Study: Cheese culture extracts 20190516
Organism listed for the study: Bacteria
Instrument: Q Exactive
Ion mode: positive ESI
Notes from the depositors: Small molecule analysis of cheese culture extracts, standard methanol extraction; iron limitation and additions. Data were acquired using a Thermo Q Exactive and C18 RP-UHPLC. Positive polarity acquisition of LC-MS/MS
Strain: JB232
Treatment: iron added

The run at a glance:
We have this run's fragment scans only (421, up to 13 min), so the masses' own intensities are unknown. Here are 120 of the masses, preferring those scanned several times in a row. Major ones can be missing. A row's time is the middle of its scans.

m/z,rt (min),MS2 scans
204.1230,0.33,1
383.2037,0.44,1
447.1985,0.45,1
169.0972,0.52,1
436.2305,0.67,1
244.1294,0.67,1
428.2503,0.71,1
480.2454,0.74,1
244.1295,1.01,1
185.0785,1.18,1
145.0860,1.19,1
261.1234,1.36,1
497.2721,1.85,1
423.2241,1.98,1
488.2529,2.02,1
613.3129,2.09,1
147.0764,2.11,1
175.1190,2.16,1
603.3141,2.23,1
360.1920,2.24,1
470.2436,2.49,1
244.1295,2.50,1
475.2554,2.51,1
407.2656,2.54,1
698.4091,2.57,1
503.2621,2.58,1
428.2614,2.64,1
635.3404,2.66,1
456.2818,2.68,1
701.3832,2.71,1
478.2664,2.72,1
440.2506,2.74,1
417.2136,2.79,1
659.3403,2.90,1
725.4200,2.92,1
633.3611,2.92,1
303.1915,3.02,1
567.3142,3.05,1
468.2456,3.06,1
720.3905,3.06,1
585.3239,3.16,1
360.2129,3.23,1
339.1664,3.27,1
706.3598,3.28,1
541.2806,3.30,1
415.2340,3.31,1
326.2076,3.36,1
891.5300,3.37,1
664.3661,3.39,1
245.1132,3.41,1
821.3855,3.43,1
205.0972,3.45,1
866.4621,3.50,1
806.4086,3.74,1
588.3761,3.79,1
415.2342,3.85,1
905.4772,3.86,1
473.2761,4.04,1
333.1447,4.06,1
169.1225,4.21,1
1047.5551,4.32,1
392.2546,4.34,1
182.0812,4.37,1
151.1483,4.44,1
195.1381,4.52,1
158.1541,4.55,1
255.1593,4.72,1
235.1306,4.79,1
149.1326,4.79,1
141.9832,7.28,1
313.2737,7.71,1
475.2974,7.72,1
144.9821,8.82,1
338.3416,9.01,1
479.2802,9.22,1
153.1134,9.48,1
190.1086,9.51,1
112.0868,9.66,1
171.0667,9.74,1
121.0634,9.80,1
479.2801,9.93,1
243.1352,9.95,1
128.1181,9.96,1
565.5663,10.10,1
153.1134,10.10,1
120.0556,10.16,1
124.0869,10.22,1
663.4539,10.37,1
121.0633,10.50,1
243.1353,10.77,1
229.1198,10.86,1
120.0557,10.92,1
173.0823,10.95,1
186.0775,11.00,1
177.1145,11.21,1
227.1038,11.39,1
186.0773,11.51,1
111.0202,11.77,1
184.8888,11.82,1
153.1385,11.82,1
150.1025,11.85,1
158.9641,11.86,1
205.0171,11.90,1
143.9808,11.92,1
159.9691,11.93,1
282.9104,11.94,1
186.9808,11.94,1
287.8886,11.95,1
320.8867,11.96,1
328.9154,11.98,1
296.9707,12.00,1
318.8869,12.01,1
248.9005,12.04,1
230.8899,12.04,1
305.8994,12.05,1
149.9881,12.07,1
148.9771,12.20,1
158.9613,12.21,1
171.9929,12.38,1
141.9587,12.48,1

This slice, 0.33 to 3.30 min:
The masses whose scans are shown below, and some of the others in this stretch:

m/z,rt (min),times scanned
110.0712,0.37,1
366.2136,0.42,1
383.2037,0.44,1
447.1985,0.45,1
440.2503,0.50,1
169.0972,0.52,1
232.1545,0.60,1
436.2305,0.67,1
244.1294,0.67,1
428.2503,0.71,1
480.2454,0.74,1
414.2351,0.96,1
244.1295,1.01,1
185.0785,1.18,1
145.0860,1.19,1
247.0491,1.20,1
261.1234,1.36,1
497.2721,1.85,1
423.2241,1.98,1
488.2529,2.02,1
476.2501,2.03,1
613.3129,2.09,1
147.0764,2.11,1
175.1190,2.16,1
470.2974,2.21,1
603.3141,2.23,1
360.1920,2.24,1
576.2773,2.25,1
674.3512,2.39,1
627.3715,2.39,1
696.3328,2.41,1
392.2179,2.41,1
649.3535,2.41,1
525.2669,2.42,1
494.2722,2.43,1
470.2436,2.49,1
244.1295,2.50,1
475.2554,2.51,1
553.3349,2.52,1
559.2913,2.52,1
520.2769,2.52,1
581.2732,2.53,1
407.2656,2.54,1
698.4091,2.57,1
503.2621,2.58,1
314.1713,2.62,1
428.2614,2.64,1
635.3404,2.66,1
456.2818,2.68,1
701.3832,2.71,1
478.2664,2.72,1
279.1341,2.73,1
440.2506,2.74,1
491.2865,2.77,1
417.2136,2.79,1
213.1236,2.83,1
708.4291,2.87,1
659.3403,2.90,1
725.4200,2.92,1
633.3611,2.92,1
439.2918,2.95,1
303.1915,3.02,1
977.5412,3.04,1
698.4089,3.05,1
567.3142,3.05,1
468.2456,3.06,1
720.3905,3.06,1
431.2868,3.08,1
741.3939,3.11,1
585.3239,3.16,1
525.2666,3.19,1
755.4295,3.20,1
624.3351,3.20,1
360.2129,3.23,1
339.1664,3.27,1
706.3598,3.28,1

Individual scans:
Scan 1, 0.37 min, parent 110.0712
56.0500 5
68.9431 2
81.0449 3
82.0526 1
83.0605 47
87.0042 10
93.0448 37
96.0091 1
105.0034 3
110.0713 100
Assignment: The ion is C5H8N3+.
Assigned peaks: 56.0500: C3H6N+ loss of C2H2N2 | 81.0449: C4H5N2+ loss of CH3N | 83.0605: C4H7N2+ loss of HCN | 93.0448: C5H5N2+ loss of NH3 | 110.0713: precursor

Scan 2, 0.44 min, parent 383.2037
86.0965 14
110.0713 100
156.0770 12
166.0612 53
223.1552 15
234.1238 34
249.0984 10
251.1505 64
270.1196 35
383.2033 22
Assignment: Formula C16H26N6O5 ([M+H]+), rings plus double bonds: 7. No structure assigned.
Assigned peaks: 86.0965: C5H12N+ | 110.0713: C5H8N3+ | 156.0770: C6H10N3O2+ | 166.0612: C7H8N3O2+ | 223.1552: C11H19N4O+ | 234.1238: C12H16N3O2+ | 249.0984: C11H13N4O3+ | 251.1505: C12H19N4O2+ | 270.1196: C10H16N5O4+ | 383.2033: precursor

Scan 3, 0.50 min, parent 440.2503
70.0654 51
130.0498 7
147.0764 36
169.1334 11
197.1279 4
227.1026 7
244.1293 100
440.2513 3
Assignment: Ion C20H34N5O6+, likely [M+H]+ of C20H33N5O6; structure open. Likely class: Polypeptides.
Assigned peaks: 70.0654: C4H8N+ | 130.0498: C5H8NO3+ | 147.0764: C5H11N2O3+ | 169.1334: C9H17N2O+ | 197.1279: C10H17N2O2+ | 227.1026: C10H15N2O4+ | 244.1293: C10H18N3O4+ | 440.2513: precursor
Chance of each structure for C20H33N5O6 [M+H]+: CC(C)C(NC(=O)C1CCCN1)C(=O)N1CCCC1C(=O)NC(CCC(N)=O)C(=O)O (in silico) (22%) | something else (78%)

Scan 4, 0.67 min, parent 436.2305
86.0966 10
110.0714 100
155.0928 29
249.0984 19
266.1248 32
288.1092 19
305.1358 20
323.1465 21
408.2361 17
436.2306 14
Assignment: Ion C19H30N7O5+, likely [M+H]+ of C19H29N7O5; structure open.
Assigned peaks: 86.0966: C5H12N+ | 110.0714: C5H8N3+ | 155.0928: C6H11N4O+ | 249.0984: C11H13N4O3+ | 266.1248: C11H16N5O3+ | 288.1092: C13H14N5O3+ | 305.1358: C13H17N6O3+ | 323.1465: C13H19N6O4+ | 408.2361: C18H30N7O4+ loss of CO | 436.2306: precursor

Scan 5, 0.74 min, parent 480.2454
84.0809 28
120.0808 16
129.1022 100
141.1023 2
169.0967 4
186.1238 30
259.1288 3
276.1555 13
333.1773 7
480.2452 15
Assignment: Ion C22H34N5O7+, likely [M+H]+ of C22H33N5O7; structure open. Likely class: Polypeptides.
Assigned peaks: 84.0809: C5H10N+ | 120.0808: C8H10N+ | 129.1022: C6H13N2O+ | 186.1238: C8H16N3O2+ | 276.1555: C11H22N3O5+ | 333.1773: C13H25N4O6+ | 480.2452: precursor
Chance of each structure for C22H33N5O7 [M+H]+: NCCCCC(NC(=O)CNC(=O)C(N)Cc1ccccc1)C(=O)NC(CCC(=O)O)C(=O)O (in silico) (18%) | something else (82%)

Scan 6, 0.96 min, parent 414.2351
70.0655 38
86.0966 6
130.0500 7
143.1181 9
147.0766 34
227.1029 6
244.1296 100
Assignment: Ion C18H32N5O6+, likely [M+H]+ of C18H31N5O6; structure open. Likely class: Polypeptides.
Assigned peaks: 70.0655: C4H8N+ | 86.0966: C5H12N+ | 130.0500: C5H8NO3+ | 143.1181: C7H15N2O+ | 147.0766: C5H11N2O3+ | 227.1029: C10H15N2O4+ | 244.1296: C10H18N3O4+
Chance of each structure for C18H31N5O6 [M+H]+: CC(C)CC(NC(=O)CN)C(=O)N1CCCC1C(=O)NC(CCC(N)=O)C(=O)O (in silico) (6%) | CCC(C)C(NC(=O)CN)C(=O)N1CCCC1C(=O)NC(CCC(N)=O)C(=O)O (in silico) (5%) | something else (89%)

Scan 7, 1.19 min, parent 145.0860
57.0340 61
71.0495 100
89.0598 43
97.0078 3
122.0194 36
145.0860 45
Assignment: The ion is C7H13O3+.
Assigned peaks: 57.0340: C3H5O+ loss of C4H8O2 | 71.0495: C4H7O+ loss of C3H6O2 | 89.0598: C4H9O2+ loss of C3H4O | 145.0860: precursor

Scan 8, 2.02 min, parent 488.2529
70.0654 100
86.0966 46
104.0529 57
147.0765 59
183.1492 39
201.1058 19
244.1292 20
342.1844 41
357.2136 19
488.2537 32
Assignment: Ion C21H38N5O6S+, likely [M+H]+ of C21H37N5O6S; structure open. Likely class: Polypeptides.
Assigned peaks: 70.0654: C4H8N+ | 86.0966: C5H12N+ | 104.0529: C4H10NS+ | 147.0765: C5H11N2O3+ | 183.1492: C10H19N2O+ | 201.1058: C9H17N2OS+ | 244.1292: C10H18N3O4+ | 342.1844: C16H28N3O3S+ | 357.2136: C16H29N4O5+ | 488.2537: precursor
Chance of each structure for C21H37N5O6S [M+H]+: CCC(C)C(NC(=O)C1CCCN1C(=O)C(N)CCSC)C(=O)NC(CCC(N)=O)C(=O)O (in silico) (9%) | CSCCC(N)C(=O)N1CCCC1C(=O)NC(CC(C)C)C(=O)NC(CCC(N)=O)C(=O)O (in silico) (3%) | something else (88%)

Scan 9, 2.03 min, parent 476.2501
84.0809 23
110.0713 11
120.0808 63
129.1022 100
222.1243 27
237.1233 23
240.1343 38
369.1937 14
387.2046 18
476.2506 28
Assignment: The ion is C23H34N5O6+. Likely class: Polypeptides.
Assigned peaks: 84.0809: C5H10N+ | 110.0713: C5H8N3+ | 120.0808: C8H10N+ | 129.1022: C6H13N2O+ | 222.1243: C11H16N3O2+ | 237.1233: C12H17N2O3+ | 240.1343: C11H18N3O3+ | 476.2506: precursor

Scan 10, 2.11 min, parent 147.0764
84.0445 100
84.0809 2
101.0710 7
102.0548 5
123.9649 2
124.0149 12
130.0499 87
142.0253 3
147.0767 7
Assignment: [M+H]+, C5H10N2O3, NC(=O)CCC(N)C(=O)O, Glutamine [level 2] Stereochemistry is not determined. Compound class: Organic acids and derivatives > Carboxylic acids and derivatives.
Assigned peaks: 84.0445: C4H6NO+ loss of CH5NO2 | 101.0710: C4H9N2O+ loss of CH2O2 | 102.0548: C4H8NO2+ loss of CH3NO | 130.0499: C5H8NO3+ loss of NH3 | 147.0767: precursor

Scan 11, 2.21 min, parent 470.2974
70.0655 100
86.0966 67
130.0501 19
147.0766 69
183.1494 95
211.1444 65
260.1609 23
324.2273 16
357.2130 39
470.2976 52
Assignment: Ion C22H40N5O6+, likely [M+H]+ of C22H39N5O6; structure open. Likely class: Polypeptides.
Assigned peaks: 70.0655: C4H8N+ | 86.0966: C5H12N+ | 130.0501: C5H8NO3+ | 147.0766: C5H11N2O3+ | 183.1494: C10H19N2O+ | 211.1444: C11H19N2O2+ | 260.1609: C11H22N3O4+ | 357.2130: C16H29N4O5+ | 470.2976: precursor

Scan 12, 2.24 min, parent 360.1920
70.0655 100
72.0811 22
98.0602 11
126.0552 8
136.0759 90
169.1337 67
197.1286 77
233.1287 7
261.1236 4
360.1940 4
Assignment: Ion C19H26N3O4+, likely [M+H]+ of C19H25N3O4; structure open. Likely class: Carboxylic acids and derivatives.
Assigned peaks: 70.0655: C4H8N+ | 72.0811: C4H10N+ | 98.0602: C5H8NO+ | 126.0552: C6H8NO2+ | 136.0759: C8H10NO+ | 169.1337: C9H17N2O+ | 197.1286: C10H17N2O2+ | 233.1287: C13H17N2O2+ | 261.1236: C14H17N2O3+ loss of C5H9NO | 360.1940: precursor
Chance of each structure for C19H25N3O4 [M+H]+: CC(C)C1NC(=O)C2CCCN2C(=O)C(Cc2ccc(O)cc2)NC1=O (in silico) (16%) | something else (84%)

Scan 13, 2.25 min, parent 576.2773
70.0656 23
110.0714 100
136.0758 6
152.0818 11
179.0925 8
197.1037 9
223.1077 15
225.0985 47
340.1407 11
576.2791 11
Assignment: Ion C26H38N7O8+, likely [M+H]+ of C26H37N7O8; structure open. Likely class: Polypeptides.
Assigned peaks: 70.0656: C4H8N+ | 110.0714: C5H8N3+ | 136.0758: C8H10NO+ | 152.0818: C7H10N3O+ | 197.1037: C8H13N4O2+ | 223.1077: C11H15N2O3+ | 225.0985: C9H13N4O3+ | 340.1407: C17H18N5O3+ | 576.2791: precursor

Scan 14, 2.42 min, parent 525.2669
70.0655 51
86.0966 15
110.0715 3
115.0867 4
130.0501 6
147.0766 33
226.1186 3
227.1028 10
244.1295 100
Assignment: The ion is C23H37N6O8+. Likely class: Polypeptides.
Assigned peaks: 70.0655: C4H8N+ | 86.0966: C5H12N+ | 130.0501: C5H8NO3+ | 147.0766: C5H11N2O3+ | 227.1028: C10H15N2O4+ | 244.1295: C10H18N3O4+

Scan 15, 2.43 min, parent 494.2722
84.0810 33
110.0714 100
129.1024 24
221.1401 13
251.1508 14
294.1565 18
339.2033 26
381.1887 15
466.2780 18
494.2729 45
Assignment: Ion C22H36N7O6+, likely [M+H]+ of C22H35N7O6; structure open.
Assigned peaks: 84.0810: C5H10N+ | 110.0714: C5H8N3+ | 129.1024: C6H13N2O+ | 251.1508: C12H19N4O2+ | 294.1565: C13H20N5O3+ | 339.2033: C16H27N4O4+ | 381.1887: C16H25N6O5+ | 466.2780: C21H36N7O5+ loss of CO | 494.2729: precursor

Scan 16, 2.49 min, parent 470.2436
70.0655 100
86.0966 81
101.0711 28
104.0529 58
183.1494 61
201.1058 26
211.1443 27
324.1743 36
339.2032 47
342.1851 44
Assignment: Ion C21H36N5O5S+, likely [M+H]+ of C21H35N5O5S; structure open. Likely class: Carboxylic acids and derivatives.
Assigned peaks: 70.0655: C4H8N+ | 86.0966: C5H12N+ | 101.0711: C4H9N2O+ | 104.0529: C4H10NS+ | 183.1494: C10H19N2O+ | 201.1058: C9H17N2OS+ | 211.1443: C11H19N2O2+ | 324.1743: C16H26N3O2S+ | 339.2032: C16H27N4O4+ | 342.1851: C16H28N3O3S+

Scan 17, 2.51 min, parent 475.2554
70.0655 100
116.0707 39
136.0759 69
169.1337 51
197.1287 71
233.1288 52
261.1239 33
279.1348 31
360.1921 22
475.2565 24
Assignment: Ion C24H35N4O6+, likely [M+H]+ of C24H34N4O6; structure open. Likely class: Polypeptides.
Assigned peaks: 70.0655: C4H8N+ | 116.0707: C5H10NO2+ | 136.0759: C8H10NO+ | 169.1337: C9H17N2O+ | 197.1287: C10H17N2O2+ | 233.1288: C13H17N2O2+ | 261.1239: C14H17N2O3+ | 279.1348: C14H19N2O4+ | 360.1921: C19H26N3O4+ | 475.2565: precursor
Chance of each structure for C24H34N4O6 [M+H]+: CC(C)C(N)C(=O)N1CCCC1C(=O)NC(Cc1ccc(O)cc1)C(=O)N1CCCC1C(=O)O (in silico) (23%) | something else (77%)

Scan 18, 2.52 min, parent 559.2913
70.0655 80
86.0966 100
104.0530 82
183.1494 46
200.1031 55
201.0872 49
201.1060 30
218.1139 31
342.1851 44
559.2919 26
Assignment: Ion C24H43N6O7S+, likely [M+H]+ of C24H42N6O7S; structure open. Likely class: Polypeptides.
Assigned peaks: 70.0655: C4H8N+ | 86.0966: C5H12N+ | 104.0530: C4H10NS+ | 183.1494: C10H19N2O+ | 200.1031: C8H14N3O3+ | 201.0872: C8H13N2O4+ | 201.1060: C9H17N2OS+ | 218.1139: C8H16N3O4+ | 342.1851: C16H28N3O3S+ | 559.2919: precursor
Chance of each structure for C24H42N6O7S [M+H]+: CCC(C)C(NC(=O)C1CCCN1C(=O)C(N)CCSC)C(=O)NC(CCC(N)=O)C(=O)NC(C)C(=O)O (29%) | CSCCC(N)C(=O)N1CCCC1C(=O)NC(CC(C)C)C(=O)NC(CCC(N)=O)C(=O)NC(C)C(=O)O (in silico) (5%) | something else (66%)

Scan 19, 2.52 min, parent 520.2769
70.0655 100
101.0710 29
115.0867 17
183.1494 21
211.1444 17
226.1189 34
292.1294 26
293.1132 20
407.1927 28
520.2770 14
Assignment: Ion C25H38N5O7+, likely [M+H]+ of C25H37N5O7; structure open.
Assigned peaks: 70.0655: C4H8N+ | 101.0710: C4H9N2O+ | 115.0867: C5H11N2O+ | 183.1494: C10H19N2O+ | 211.1444: C11H19N2O2+ | 226.1189: C10H16N3O3+ | 292.1294: C14H18N3O4+ | 293.1132: C14H17N2O5+ | 407.1927: C19H27N4O6+ | 520.2770: precursor

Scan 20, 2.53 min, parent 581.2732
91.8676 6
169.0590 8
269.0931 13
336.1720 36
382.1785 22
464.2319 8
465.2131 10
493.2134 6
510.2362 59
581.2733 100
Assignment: Elutes with scan 18, and the two masses fit one molecule, C24H42N6O7S, as [M+H]+ there and [M+Na]+ here. [M+Na]+ of C24H42N6O7S; a weak lead is CCC(C)C(NC(=O)C1CCCN1C(=O)C(N)CCSC)C(=O)NC(CCC(N)=O)C(=O)NC(C)C(=O)O or something close to it. Likely class: Polypeptides. Another ion of the same compound would help confirm this.
Assigned peaks: 169.0590: C5H10N2NaO3+ | 493.2134: C23H33N4O6S+ | 510.2362: C21H37N5NaO6S+ loss of C3H5NO | 581.2733: precursor

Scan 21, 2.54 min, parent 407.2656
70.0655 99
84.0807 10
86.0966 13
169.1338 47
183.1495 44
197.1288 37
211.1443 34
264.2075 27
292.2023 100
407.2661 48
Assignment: The ion is C21H35N4O4+.
Assigned peaks: 70.0655: C4H8N+ | 84.0807: C5H10N+ | 86.0966: C5H12N+ | 169.1338: C9H17N2O+ | 183.1495: C10H19N2O+ | 197.1288: C10H17N2O2+ | 211.1443: C11H19N2O2+ | 264.2075: C15H26N3O+ | 292.2023: C16H26N3O2+ | 407.2661: precursor

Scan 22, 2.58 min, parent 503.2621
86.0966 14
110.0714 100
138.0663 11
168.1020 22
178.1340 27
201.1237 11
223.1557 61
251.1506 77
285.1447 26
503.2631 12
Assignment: Ion C24H35N6O6+, likely [M+H]+ of C24H34N6O6; structure open. Likely class: Polypeptides.
Assigned peaks: 86.0966: C5H12N+ | 110.0714: C5H8N3+ | 138.0663: C6H8N3O+ | 168.1020: C9H14NO2+ | 178.1340: C10H16N3+ | 201.1237: C9H17N2O3+ | 223.1557: C11H19N4O+ | 251.1506: C12H19N4O2+ | 285.1447: C13H21N2O5+ | 503.2631: precursor
Chance of each structure for C24H34N6O6 [M+H]+: CCC(C)C(NC(=O)C(N)Cc1cnc[nH]1)C(=O)NC(CO)C(=O)NC(Cc1ccccc1)C(=O)O (in silico) (12%) | CC(C)CC(NC(=O)C(N)Cc1cnc[nH]1)C(=O)NC(CO)C(=O)NC(Cc1ccccc1)C(=O)O (in silico) (3%) | something else (85%)

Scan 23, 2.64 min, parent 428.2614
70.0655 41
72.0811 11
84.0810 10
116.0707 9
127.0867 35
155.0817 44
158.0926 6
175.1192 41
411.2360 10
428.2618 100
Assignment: Ion C18H34N7O5+, likely [M+H]+ of C18H33N7O5; structure open. Likely class: Polypeptides.
Assigned peaks: 70.0655: C4H8N+ | 72.0811: C4H10N+ | 84.0810: C5H10N+ | 116.0707: C5H10NO2+ | 127.0867: C6H11N2O+ | 155.0817: C7H11N2O2+ | 158.0926: C6H12N3O2+ | 175.1192: C6H15N4O2+ | 411.2360: C18H31N6O5+ loss of NH3 | 428.2618: precursor

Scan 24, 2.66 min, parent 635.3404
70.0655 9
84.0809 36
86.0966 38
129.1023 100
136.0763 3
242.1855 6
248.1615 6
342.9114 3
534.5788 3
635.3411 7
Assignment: The ion is C30H47N6O9+. Likely class: Polypeptides.
Assigned peaks: 70.0655: C4H8N+ | 84.0809: C5H10N+ | 86.0966: C5H12N+ | 129.1023: C6H13N2O+ | 248.1615: C10H22N3O4+ | 635.3411: precursor

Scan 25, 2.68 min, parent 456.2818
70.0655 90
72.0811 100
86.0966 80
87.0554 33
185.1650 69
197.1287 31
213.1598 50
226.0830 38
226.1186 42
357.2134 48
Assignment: Ion C21H38N5O6+, likely [M+H]+ of C21H37N5O6; structure open.
Assigned peaks: 70.0655: C4H8N+ | 72.0811: C4H10N+ | 86.0966: C5H12N+ | 87.0554: C3H7N2O+ | 185.1650: C10H21N2O+ | 197.1287: C10H17N2O2+ | 213.1598: C11H21N2O2+ | 226.0830: C9H12N3O4+ | 226.1186: C10H16N3O3+ | 357.2134: C16H29N4O5+ loss of C5H9NO

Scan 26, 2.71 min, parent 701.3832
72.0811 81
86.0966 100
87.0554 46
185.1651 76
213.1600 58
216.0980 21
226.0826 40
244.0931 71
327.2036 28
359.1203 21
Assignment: Ion C30H53N8O11+, likely [M+H]+ of C30H52N8O11; structure open. Likely class: Carboxylic acids and derivatives.
Assigned peaks: 72.0811: C4H10N+ | 86.0966: C5H12N+ | 87.0554: C3H7N2O+ | 185.1651: C10H21N2O+ | 213.1600: C11H21N2O2+ | 216.0980: C8H14N3O4+ | 226.0826: C9H12N3O4+ | 244.0931: C9H14N3O5+

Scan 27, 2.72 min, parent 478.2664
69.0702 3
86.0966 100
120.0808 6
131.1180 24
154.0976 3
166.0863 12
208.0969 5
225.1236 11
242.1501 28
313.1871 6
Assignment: Ion C23H36N5O6+, likely [M+H]+ of C23H35N5O6; structure open.
Assigned peaks: 86.0966: C5H12N+ | 120.0808: C8H10N+ | 131.1180: C6H15N2O+ | 166.0863: C9H12NO2+ | 208.0969: C11H14NO3+ | 225.1236: C11H17N2O3+ | 242.1501: C11H20N3O3+ | 313.1871: C14H25N4O4+
Chance of each structure for C23H35N5O6 [M+H]+: CCC(C)C(N)C(=O)NC(CCC(N)=O)C(=O)NC(C)C(=O)NC(Cc1ccccc1)C(=O)O (in silico) (21%) | something else (79%)

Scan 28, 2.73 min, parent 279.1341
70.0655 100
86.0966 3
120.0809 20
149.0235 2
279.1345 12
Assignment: Tentative composition C14H19N2O4+. Likely class: Carboxylic acids and derivatives.
Assigned peaks: 70.0655: C4H8N+ | 120.0809: C8H10N+ | 279.1345: precursor
Chance of each structure for C14H18N2O4 [M+H]+: prolyltyrosine, O=C(O)C(Cc1ccc(O)cc1)NC(=O)C1CCCN1 (44%) | something else (56%)

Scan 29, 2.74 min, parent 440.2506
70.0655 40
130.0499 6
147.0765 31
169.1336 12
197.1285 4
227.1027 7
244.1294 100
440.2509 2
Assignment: Ion C20H34N5O6+, likely [M+H]+ of C20H33N5O6; structure open. Likely class: Polypeptides.
Assigned peaks: 70.0655: C4H8N+ | 130.0499: C5H8NO3+ | 147.0765: C5H11N2O3+ | 169.1336: C9H17N2O+ | 227.1027: C10H15N2O4+ | 244.1294: C10H18N3O4+ | 440.2509: precursor
Chance of each structure for C20H33N5O6 [M+H]+: CC(C)C(NC(=O)C1CCCN1)C(=O)N1CCCC1C(=O)NC(CCC(N)=O)C(=O)O (in silico) (22%) | something else (78%)

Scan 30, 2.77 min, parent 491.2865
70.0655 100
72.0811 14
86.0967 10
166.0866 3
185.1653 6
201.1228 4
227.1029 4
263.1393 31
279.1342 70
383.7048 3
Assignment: Ion C25H39N4O6+, likely [M+H]+ of C25H38N4O6; structure open.
Assigned peaks: 70.0655: C4H8N+ | 72.0811: C4H10N+ | 86.0967: C5H12N+ | 185.1653: C10H21N2O+ | 201.1228: C9H17N2O3+ | 227.1029: C10H15N2O4+ | 263.1393: C14H19N2O3+ | 279.1342: C14H19N2O4+

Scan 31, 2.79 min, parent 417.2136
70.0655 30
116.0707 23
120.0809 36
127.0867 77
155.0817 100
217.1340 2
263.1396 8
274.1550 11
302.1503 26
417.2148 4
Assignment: Ion C21H29N4O5+, likely [M+H]+ of C21H28N4O5; structure open. Likely class: Polypeptides.
Assigned peaks: 70.0655: C4H8N+ | 116.0707: C5H10NO2+ | 120.0809: C8H10N+ | 127.0867: C6H11N2O+ | 155.0817: C7H11N2O2+ | 263.1396: C14H19N2O3+ | 274.1550: C15H20N3O2+ | 302.1503: C16H20N3O3+ | 417.2148: precursor
Chance of each structure for C21H28N4O5 [M+H]+: NCC(=O)N1CCCC1C(=O)NC(Cc1ccccc1)C(=O)N1CCCC1C(=O)O (in silico) (21%) | something else (79%)

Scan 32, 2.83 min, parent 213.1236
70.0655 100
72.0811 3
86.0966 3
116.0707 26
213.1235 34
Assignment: Ion C10H17N2O3+, likely [M+H]+ of C10H16N2O3; structure open. Likely class: Carboxylic acids and derivatives.
Assigned peaks: 70.0655: C4H8N+ | 116.0707: C5H10NO2+ loss of C5H7NO | 213.1235: precursor
Chance of each structure for C10H16N2O3 [M+H]+: Pro-Pro, O=C(O)C1CCCN1C(=O)C1CCCN1 (36%) | something else (64%)

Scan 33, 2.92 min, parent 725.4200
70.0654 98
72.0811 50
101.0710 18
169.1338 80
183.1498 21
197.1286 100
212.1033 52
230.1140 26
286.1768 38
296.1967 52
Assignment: Ion C33H57N8O10+, likely [M+H]+ of C33H56N8O10; structure open.
Assigned peaks: 70.0654: C4H8N+ | 72.0811: C4H10N+ | 101.0710: C4H9N2O+ | 169.1338: C9H17N2O+ | 183.1498: C10H19N2O+ | 197.1286: C10H17N2O2+ | 212.1033: C9H14N3O3+ | 230.1140: C9H16N3O4+ | 296.1967: C15H26N3O3+

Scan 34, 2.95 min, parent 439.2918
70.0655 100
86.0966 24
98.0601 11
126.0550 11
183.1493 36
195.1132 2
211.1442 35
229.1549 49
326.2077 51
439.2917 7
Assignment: Ion C22H39N4O5+, likely [M+H]+ of C22H38N4O5; structure open. Likely class: Polypeptides.
Assigned peaks: 70.0655: C4H8N+ | 86.0966: C5H12N+ | 98.0601: C5H8NO+ | 126.0550: C6H8NO2+ | 183.1493: C10H19N2O+ | 211.1442: C11H19N2O2+ | 229.1549: C11H21N2O3+ | 326.2077: C16H28N3O4+ | 439.2917: precursor
Chance of each structure for C22H38N4O5 [M+H]+: CC(C)CC(N)C(=O)N1CCCC1C(=O)N1CCCC1C(=O)NC(CC(C)C)C(=O)O (4%) | CCC(C)C(NC(=O)C1CCCN1C(=O)C1CCCN1C(=O)C(N)CC(C)C)C(=O)O (in silico) (4%) | CCC(C)C(N)C(=O)N1CCCC1C(=O)N1CCCC1C(=O)NC(C(=O)O)C(C)CC (in silico) (3%) | CCC(C)C(N)C(=O)N1CCCC1C(=O)N1CCCC1C(=O)NC(CC(C)C)C(=O)O (in silico) (3%) | something else (86%)

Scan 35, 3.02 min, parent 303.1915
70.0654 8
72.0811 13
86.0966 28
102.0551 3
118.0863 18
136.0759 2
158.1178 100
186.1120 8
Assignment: Ion C14H27N2O5+, likely [M+H]+ of C14H26N2O5; structure open.
Assigned peaks: 70.0654: C4H8N+ | 72.0811: C4H10N+ | 86.0966: C5H12N+ | 118.0863: C5H12NO2+ | 158.1178: C8H16NO2+ | 186.1120: C9H16NO3+

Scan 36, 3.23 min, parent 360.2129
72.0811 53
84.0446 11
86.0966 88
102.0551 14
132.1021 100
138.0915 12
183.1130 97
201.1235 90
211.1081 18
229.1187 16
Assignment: [M+H]+ of C16H29N3O6; a weak lead is Glu-Val-Leu, CC(C)CC(NC(=O)C(NC(=O)C(N)CCC(=O)O)C(C)C)C(=O)O or something close to it. Likely class: Carboxylic acids and derivatives.
Assigned peaks: 72.0811: C4H10N+ | 84.0446: C4H6NO+ | 86.0966: C5H12N+ | 102.0551: C4H8NO2+ | 132.1021: C6H14NO2+ | 138.0915: C8H12NO+ | 183.1130: C9H15N2O2+ | 201.1235: C9H17N2O3+ | 211.1081: C10H15N2O3+ | 229.1187: C10H17N2O4+
Chance of each structure for C16H29N3O6 [M+H]+: Glu-Val-Leu, CC(C)CC(NC(=O)C(NC(=O)C(N)CCC(=O)O)C(C)C)C(=O)O (19%) | Glu-Val-Ile, CCC(C)C(NC(=O)C(NC(=O)C(N)CCC(=O)O)C(C)C)C(=O)O (5%) | something else (76%)

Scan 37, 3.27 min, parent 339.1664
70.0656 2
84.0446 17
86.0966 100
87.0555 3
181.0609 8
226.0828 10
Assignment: Tentative composition C15H23N4O5+.
Assigned peaks: 84.0446: C4H6NO+ | 86.0966: C5H12N+ | 181.0609: C8H9N2O3+ | 226.0828: C9H12N3O4+

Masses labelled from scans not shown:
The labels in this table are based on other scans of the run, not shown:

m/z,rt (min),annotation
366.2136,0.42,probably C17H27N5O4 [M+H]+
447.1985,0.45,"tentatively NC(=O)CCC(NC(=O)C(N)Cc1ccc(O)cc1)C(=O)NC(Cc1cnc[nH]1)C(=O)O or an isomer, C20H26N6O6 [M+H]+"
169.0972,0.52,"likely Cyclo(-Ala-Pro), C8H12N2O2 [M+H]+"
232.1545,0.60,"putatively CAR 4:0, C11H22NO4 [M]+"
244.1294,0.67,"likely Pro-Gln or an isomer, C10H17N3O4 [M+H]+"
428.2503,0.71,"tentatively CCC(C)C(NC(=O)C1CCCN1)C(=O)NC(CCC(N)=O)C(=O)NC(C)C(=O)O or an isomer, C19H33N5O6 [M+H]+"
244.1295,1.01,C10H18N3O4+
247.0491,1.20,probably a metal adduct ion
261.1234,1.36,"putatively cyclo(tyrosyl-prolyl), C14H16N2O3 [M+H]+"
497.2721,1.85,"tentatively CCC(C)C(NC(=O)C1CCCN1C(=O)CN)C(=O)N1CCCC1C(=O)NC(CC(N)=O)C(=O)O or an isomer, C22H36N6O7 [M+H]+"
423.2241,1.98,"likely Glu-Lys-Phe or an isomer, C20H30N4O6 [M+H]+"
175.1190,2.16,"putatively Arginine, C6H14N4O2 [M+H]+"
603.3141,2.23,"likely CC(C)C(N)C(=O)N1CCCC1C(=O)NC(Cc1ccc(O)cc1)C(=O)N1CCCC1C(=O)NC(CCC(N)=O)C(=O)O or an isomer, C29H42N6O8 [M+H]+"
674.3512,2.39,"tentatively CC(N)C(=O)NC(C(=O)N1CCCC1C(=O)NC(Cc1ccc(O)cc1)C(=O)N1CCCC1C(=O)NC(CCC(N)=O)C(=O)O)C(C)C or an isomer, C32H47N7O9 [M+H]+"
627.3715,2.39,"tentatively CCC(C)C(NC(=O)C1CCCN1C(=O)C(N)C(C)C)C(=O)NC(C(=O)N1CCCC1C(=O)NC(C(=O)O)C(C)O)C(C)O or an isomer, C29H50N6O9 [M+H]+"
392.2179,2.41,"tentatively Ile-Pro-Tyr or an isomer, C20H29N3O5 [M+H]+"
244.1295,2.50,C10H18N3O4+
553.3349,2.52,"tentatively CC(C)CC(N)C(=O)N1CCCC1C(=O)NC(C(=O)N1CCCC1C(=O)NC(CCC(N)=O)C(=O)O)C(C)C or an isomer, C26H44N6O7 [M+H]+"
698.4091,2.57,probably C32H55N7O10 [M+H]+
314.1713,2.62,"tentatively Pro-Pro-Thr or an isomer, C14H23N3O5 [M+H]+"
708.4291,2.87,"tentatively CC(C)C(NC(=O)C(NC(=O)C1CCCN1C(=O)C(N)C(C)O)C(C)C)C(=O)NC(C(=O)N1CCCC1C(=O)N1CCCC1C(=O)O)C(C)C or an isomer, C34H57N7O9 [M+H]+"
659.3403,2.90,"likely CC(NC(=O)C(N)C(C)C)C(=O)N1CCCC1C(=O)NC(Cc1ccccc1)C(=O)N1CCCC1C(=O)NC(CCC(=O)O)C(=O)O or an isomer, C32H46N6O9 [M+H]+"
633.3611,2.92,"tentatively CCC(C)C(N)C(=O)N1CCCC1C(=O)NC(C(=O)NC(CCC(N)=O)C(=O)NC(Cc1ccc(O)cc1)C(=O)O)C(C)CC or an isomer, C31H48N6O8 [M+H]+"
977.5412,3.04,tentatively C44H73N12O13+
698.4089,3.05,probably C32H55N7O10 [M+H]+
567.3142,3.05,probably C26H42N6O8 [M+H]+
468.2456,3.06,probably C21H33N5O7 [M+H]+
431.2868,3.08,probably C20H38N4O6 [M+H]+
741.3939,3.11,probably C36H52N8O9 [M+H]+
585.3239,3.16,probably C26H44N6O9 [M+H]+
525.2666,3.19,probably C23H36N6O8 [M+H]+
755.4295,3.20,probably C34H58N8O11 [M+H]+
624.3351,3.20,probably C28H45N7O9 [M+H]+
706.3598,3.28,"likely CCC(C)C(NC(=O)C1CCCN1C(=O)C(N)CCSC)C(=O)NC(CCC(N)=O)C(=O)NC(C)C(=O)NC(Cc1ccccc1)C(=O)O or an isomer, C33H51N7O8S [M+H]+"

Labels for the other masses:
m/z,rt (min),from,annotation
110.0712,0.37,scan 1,C5H8N3+
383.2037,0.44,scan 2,probably C16H26N6O5 [M+H]+
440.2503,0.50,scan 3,probably C20H33N5O6 [M+H]+
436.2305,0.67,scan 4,probably C19H29N7O5 [M+H]+
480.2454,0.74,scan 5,probably C22H33N5O7 [M+H]+
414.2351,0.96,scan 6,probably C18H31N5O6 [M+H]+
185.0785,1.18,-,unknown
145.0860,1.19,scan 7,C7H13O3+
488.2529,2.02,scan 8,probably C21H37N5O6S [M+H]+
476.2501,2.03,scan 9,C23H34N5O6+
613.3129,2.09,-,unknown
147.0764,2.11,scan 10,"putatively Glutamine, C5H10N2O3 [M+H]+"
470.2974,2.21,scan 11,probably C22H39N5O6 [M+H]+
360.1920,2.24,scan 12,probably C19H25N3O4 [M+H]+
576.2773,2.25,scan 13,probably C26H37N7O8 [M+H]+
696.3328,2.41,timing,probably [M+Na]+ of the molecule that gives 674.3512 (C32H47N7O9)
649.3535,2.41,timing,probably [M+Na]+ of the molecule that gives 627.3715 (C29H50N6O9)
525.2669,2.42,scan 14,C23H37N6O8+
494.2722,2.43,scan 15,probably C22H35N7O6 [M+H]+
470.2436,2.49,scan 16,probably C21H35N5O5S [M+H]+
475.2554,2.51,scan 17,probably C24H34N4O6 [M+H]+
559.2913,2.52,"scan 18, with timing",probably [M+H]+ of the molecule that gives 581.2732 (C24H42N6O7S)
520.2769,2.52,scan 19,probably C25H37N5O7 [M+H]+
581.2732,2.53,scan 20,"tentatively CCC(C)C(NC(=O)C1CCCN1C(=O)C(N)CCSC)C(=O)NC(CCC(N)=O)C(=O)NC(C)C(=O)O or an isomer, C24H42N6O7S [M+Na]+"
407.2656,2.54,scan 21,C21H35N4O4+
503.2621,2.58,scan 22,probably C24H34N6O6 [M+H]+
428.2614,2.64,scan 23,probably C18H33N7O5 [M+H]+
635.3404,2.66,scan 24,C30H47N6O9+
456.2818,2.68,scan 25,probably C21H37N5O6 [M+H]+
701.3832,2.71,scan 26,probably C30H52N8O11 [M+H]+
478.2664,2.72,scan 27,probably C23H35N5O6 [M+H]+
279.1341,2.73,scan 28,tentatively C14H19N2O4+
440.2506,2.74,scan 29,probably C20H33N5O6 [M+H]+
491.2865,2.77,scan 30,probably C25H38N4O6 [M+H]+
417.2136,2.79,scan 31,probably C21H28N4O5 [M+H]+
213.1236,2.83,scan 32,probably C10H16N2O3 [M+H]+
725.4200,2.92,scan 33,probably C33H56N8O10 [M+H]+
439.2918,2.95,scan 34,probably C22H38N4O5 [M+H]+
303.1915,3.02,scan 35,probably C14H26N2O5 [M+H]+
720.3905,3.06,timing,probably [M+Na]+ of the molecule that gives 698.4089 (C32H55N7O10)
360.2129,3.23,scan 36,"tentatively Glu-Val-Leu or an isomer, C16H29N3O6 [M+H]+"
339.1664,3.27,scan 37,tentatively C15H23N4O5+

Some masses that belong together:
- At 2.39 min, 2 masses probably come from one molecule, tentatively CC(N)C(=O)NC(C(=O)N1CCCC1C(=O)NC(Cc1ccc(O)cc1)C(=O)N1CCCC1C(=O)NC(CCC(N)=O)C(=O)O)C(C)C or an isomer (C32H47N7O9): 674.3512 [M+H]+ and 696.3328 [M+Na]+.
- At 2.39 min, 2 masses probably come from one molecule, tentatively CCC(C)C(NC(=O)C1CCCN1C(=O)C(N)C(C)C)C(=O)NC(C(=O)N1CCCC1C(=O)NC(C(=O)O)C(C)O)C(C)O or an isomer (C29H50N6O9): 627.3715 [M+H]+ and 649.3535 [M+Na]+.
- At 2.53 min, 2 masses probably come from one molecule, tentatively CCC(C)C(NC(=O)C1CCCN1C(=O)C(N)CCSC)C(=O)NC(CCC(N)=O)C(=O)NC(C)C(=O)O or an isomer (C24H42N6O7S): 581.2732 [M+Na]+ and 559.2913 [M+H]+.
- At 3.05 min, 2 masses probably come from one molecule, C32H55N7O10: 698.4089 [M+H]+ and 720.3905 [M+Na]+.